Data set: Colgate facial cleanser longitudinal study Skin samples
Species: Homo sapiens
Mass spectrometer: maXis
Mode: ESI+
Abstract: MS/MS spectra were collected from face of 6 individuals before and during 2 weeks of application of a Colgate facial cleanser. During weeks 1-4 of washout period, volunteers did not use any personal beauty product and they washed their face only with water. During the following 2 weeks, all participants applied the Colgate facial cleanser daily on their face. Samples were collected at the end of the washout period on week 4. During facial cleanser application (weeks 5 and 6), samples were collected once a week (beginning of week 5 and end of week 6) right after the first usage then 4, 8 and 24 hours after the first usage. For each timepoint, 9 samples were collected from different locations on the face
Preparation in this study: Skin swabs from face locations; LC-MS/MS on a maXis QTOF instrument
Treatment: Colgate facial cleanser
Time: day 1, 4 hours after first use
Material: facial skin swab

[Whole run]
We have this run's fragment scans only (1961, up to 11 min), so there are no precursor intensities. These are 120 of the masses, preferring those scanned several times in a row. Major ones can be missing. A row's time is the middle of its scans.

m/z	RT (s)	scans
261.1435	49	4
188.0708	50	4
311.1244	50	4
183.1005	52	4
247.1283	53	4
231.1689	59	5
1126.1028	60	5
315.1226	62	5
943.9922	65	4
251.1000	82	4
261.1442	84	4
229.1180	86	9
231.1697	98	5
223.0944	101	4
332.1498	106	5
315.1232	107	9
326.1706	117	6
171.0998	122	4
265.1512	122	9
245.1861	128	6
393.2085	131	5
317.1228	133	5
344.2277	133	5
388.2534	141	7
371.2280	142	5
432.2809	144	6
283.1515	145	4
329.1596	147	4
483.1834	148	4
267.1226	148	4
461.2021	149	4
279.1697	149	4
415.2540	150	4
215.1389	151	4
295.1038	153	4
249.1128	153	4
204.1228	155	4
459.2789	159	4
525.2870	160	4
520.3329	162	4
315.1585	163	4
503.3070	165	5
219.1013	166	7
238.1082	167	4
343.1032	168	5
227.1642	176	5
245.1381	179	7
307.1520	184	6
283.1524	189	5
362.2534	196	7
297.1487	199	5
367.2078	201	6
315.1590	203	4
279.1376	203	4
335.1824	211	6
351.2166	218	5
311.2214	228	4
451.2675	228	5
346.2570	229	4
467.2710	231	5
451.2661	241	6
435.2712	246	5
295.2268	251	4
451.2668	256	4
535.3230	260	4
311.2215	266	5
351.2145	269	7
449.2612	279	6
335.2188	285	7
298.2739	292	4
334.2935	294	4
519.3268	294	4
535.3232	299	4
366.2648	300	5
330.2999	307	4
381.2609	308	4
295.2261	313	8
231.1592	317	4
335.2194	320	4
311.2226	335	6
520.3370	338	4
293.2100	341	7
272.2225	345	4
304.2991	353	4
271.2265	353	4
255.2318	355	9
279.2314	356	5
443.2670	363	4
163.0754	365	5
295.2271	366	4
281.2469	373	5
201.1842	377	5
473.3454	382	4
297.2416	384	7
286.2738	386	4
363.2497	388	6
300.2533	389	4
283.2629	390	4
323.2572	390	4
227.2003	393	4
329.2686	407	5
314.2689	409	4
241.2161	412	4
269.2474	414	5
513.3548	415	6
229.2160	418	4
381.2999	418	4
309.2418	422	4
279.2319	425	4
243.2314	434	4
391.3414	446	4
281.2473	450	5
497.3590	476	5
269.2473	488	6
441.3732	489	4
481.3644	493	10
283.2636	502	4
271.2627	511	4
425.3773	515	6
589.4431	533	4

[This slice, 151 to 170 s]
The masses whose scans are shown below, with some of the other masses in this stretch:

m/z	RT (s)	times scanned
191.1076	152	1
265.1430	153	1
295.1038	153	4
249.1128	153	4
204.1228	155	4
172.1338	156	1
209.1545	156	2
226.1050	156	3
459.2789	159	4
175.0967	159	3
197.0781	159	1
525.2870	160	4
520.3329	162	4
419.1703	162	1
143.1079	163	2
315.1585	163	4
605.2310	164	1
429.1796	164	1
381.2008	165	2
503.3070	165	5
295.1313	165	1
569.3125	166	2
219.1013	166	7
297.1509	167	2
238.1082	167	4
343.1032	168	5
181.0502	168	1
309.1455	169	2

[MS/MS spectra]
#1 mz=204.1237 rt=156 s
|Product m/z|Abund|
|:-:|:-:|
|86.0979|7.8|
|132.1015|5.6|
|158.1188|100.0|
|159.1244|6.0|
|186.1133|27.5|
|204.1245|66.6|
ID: The ion is C9H18NO4+. This scan alone may not settle the call.

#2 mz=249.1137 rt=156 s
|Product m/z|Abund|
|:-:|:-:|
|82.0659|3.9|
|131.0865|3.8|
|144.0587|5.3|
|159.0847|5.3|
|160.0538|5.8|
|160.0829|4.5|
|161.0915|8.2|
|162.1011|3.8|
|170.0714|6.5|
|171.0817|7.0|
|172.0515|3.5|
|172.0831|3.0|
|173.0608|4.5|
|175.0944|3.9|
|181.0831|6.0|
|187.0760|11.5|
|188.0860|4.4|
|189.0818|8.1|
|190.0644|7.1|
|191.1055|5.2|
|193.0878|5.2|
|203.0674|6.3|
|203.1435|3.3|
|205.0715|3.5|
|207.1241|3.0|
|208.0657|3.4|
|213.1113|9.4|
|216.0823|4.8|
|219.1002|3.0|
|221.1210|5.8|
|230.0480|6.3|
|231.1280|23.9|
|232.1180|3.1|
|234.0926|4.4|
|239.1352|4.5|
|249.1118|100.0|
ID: Best ion formula, uncertain: C14H17O4+. This scan alone may not settle the call.

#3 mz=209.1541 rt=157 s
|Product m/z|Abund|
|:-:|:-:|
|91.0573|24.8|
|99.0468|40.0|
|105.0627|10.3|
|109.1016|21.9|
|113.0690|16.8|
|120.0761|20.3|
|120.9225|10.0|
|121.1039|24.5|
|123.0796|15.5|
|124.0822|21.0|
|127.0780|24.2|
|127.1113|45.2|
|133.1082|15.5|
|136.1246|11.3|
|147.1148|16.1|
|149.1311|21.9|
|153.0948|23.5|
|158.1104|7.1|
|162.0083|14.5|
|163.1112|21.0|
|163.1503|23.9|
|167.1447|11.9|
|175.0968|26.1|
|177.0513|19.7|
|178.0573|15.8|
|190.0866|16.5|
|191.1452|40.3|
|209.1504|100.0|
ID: Losses from the precursor: C2H2O to 167.1447, C2H6O to 163.1112. Small ions: 109.1016 C8H13+. Formula: undetermined. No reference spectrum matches.

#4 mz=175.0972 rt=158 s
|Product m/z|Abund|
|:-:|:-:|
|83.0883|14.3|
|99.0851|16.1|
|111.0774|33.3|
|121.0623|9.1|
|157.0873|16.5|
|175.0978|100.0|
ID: The ion is C8H15O4+. This scan alone may not settle the call.

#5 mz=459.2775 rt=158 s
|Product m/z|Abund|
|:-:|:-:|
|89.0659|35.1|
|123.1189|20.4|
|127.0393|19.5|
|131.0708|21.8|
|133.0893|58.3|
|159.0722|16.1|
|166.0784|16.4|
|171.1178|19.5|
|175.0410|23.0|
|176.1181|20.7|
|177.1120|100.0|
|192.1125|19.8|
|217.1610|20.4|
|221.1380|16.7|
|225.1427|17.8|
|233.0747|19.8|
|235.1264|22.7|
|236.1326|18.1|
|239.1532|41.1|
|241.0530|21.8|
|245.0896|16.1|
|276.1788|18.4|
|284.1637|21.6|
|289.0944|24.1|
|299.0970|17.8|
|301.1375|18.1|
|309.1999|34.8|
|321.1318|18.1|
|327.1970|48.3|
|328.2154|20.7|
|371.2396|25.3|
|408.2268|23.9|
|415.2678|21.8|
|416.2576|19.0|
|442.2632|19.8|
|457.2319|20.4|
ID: The ion is C20H43O11+. This scan alone may not settle the call.

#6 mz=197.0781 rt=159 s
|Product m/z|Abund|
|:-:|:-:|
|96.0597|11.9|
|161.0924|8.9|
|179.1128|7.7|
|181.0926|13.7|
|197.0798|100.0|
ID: Best ion formula, uncertain: C8H14NaO4+. This scan alone may not settle the call.

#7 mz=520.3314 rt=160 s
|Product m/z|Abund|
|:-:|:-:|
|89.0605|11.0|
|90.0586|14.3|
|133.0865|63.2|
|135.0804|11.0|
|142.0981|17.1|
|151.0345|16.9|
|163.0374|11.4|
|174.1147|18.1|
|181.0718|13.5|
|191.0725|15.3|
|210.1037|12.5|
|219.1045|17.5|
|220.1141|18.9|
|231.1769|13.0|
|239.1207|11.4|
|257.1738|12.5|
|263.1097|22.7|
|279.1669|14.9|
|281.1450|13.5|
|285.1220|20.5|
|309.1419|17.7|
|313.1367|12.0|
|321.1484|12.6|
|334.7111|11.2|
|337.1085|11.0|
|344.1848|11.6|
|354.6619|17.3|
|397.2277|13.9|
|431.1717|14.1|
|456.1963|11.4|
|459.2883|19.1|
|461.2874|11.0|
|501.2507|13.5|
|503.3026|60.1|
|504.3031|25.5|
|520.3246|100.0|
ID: Losses from the precursor: NH3 to 503.3026. Small ions: 89.0605 C4H9O2+. Formula: undetermined. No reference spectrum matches.

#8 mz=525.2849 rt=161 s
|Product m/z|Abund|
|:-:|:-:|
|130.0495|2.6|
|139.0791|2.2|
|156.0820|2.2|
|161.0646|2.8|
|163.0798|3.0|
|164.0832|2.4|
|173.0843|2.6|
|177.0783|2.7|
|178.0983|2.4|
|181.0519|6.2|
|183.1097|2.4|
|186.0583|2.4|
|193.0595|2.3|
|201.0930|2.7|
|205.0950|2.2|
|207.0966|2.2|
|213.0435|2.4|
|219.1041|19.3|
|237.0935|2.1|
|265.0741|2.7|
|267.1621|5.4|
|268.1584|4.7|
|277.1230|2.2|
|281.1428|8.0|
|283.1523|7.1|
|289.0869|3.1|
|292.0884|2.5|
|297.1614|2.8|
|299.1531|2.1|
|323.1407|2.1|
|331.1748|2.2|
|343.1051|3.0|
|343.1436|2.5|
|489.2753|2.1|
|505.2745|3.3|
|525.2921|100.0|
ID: Best ion formula, uncertain: C22H46NaO12+. Another ion of the same compound would help confirm this.

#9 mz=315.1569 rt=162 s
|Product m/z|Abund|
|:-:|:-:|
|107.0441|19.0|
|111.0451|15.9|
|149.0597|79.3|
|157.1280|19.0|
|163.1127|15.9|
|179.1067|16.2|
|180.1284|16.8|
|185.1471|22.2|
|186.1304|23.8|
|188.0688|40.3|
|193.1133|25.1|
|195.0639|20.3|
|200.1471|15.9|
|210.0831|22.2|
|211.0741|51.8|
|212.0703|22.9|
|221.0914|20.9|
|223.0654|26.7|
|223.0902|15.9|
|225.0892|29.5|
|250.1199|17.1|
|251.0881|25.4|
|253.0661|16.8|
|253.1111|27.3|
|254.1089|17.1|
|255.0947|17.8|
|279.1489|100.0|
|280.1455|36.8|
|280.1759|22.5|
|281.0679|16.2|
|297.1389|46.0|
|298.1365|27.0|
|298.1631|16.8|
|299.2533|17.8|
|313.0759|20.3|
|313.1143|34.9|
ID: The ion is C19H23O4+. This scan alone may not settle the call. Some main peaks are unassigned, so the spectrum may be mixed.

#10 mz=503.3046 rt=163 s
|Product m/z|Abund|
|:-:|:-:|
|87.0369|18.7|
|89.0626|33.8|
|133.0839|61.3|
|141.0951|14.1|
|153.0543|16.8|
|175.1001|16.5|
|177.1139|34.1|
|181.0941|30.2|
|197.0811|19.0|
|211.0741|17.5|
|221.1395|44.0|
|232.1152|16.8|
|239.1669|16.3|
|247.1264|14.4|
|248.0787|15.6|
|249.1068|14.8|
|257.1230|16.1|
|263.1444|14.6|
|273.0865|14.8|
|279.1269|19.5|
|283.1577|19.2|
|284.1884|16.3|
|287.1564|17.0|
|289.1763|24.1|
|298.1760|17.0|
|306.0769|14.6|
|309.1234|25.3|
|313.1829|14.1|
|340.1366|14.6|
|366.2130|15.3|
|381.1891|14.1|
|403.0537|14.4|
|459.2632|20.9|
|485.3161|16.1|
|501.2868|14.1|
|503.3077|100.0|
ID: The ion is C22H47O12+. This scan alone may not settle the call. Some main peaks are unassigned, so the spectrum may be mixed.

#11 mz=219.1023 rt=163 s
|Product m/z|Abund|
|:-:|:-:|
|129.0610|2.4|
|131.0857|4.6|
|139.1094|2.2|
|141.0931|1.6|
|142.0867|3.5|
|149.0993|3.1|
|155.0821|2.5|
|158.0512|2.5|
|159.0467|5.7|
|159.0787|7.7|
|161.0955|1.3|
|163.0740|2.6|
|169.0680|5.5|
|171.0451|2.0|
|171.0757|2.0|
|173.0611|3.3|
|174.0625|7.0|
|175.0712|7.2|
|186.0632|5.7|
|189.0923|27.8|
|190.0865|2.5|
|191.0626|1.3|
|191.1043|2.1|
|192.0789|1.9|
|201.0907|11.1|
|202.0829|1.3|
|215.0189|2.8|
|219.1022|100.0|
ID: Best ion formula, uncertain: C13H15O3+.

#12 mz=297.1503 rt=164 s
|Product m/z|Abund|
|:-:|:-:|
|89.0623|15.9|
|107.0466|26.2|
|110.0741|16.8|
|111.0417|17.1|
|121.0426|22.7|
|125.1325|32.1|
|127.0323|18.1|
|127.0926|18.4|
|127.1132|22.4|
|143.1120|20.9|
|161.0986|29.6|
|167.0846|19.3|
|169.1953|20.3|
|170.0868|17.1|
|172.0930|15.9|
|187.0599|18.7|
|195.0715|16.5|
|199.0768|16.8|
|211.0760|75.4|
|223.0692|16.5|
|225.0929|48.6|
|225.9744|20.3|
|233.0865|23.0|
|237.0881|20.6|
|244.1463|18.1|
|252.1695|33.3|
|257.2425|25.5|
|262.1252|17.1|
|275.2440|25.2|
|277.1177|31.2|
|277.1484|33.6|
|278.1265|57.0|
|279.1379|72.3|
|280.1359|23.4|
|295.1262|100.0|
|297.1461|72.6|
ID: Best ion formula, uncertain: C19H21O3+. This scan alone may not settle the call. Some main peaks are unassigned, so the spectrum may be mixed.

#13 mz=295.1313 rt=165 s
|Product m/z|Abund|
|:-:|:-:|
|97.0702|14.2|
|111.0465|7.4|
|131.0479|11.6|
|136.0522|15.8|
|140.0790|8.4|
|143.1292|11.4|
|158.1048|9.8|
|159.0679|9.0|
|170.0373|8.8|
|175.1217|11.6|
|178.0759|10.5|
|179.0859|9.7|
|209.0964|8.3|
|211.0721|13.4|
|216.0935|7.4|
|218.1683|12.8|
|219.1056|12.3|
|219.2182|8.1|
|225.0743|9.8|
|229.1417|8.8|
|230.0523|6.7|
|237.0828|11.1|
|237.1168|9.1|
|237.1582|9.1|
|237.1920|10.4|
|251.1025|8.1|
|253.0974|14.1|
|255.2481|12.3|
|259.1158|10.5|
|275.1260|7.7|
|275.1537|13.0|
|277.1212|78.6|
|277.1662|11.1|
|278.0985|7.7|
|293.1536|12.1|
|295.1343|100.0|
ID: Best ion formula, uncertain: C19H19O3+.

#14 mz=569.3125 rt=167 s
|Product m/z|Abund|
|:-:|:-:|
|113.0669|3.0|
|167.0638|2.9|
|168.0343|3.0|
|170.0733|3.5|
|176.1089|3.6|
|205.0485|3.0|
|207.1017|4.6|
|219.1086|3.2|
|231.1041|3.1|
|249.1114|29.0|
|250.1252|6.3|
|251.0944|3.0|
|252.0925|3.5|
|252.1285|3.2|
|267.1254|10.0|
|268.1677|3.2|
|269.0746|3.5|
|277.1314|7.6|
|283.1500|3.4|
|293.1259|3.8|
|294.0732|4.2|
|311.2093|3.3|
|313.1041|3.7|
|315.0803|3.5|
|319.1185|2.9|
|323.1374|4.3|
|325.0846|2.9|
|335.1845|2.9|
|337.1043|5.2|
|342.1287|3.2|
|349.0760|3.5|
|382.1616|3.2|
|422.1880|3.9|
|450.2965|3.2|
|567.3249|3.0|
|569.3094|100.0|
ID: Best ion formula, uncertain: C24H50NaO13+. Another ion of the same compound would help confirm this.

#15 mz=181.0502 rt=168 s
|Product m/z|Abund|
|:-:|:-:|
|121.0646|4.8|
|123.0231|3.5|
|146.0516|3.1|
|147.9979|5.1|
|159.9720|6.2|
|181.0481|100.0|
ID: Best ion formula, uncertain: C9H9O4+. This scan alone may not settle the call.

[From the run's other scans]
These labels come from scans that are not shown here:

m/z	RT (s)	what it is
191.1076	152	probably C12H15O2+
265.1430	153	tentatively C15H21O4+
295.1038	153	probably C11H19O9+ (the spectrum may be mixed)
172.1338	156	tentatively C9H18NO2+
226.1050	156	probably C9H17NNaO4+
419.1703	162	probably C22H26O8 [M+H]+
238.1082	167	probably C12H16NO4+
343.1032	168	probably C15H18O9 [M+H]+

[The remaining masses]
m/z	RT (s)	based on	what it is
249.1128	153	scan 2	tentatively C14H17O4+
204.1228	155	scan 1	probably C9H18NO4+
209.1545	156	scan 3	unknown
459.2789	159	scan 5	probably C20H43O11+, in a PEG-type series, so probably a contaminant
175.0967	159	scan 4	probably C8H15O4+
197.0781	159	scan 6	tentatively C8H14NaO4+
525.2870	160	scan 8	tentatively C22H46NaO12+, in a PEG-type series, so probably a contaminant
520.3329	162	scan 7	unknown
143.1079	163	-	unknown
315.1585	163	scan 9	probably C19H23O4+ (the spectrum may be mixed)
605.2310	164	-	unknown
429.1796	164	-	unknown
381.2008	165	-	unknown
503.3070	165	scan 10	probably C22H47O12+ (the spectrum may be mixed), in a PEG-type series, so probably a contaminant
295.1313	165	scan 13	tentatively C19H19O3+
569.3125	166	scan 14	tentatively C24H50NaO13+, in a PEG-type series, so probably a contaminant
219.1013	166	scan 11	tentatively C13H15O3+
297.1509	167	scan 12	tentatively C19H21O3+ (the spectrum may be mixed)
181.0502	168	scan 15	tentatively C9H9O4+
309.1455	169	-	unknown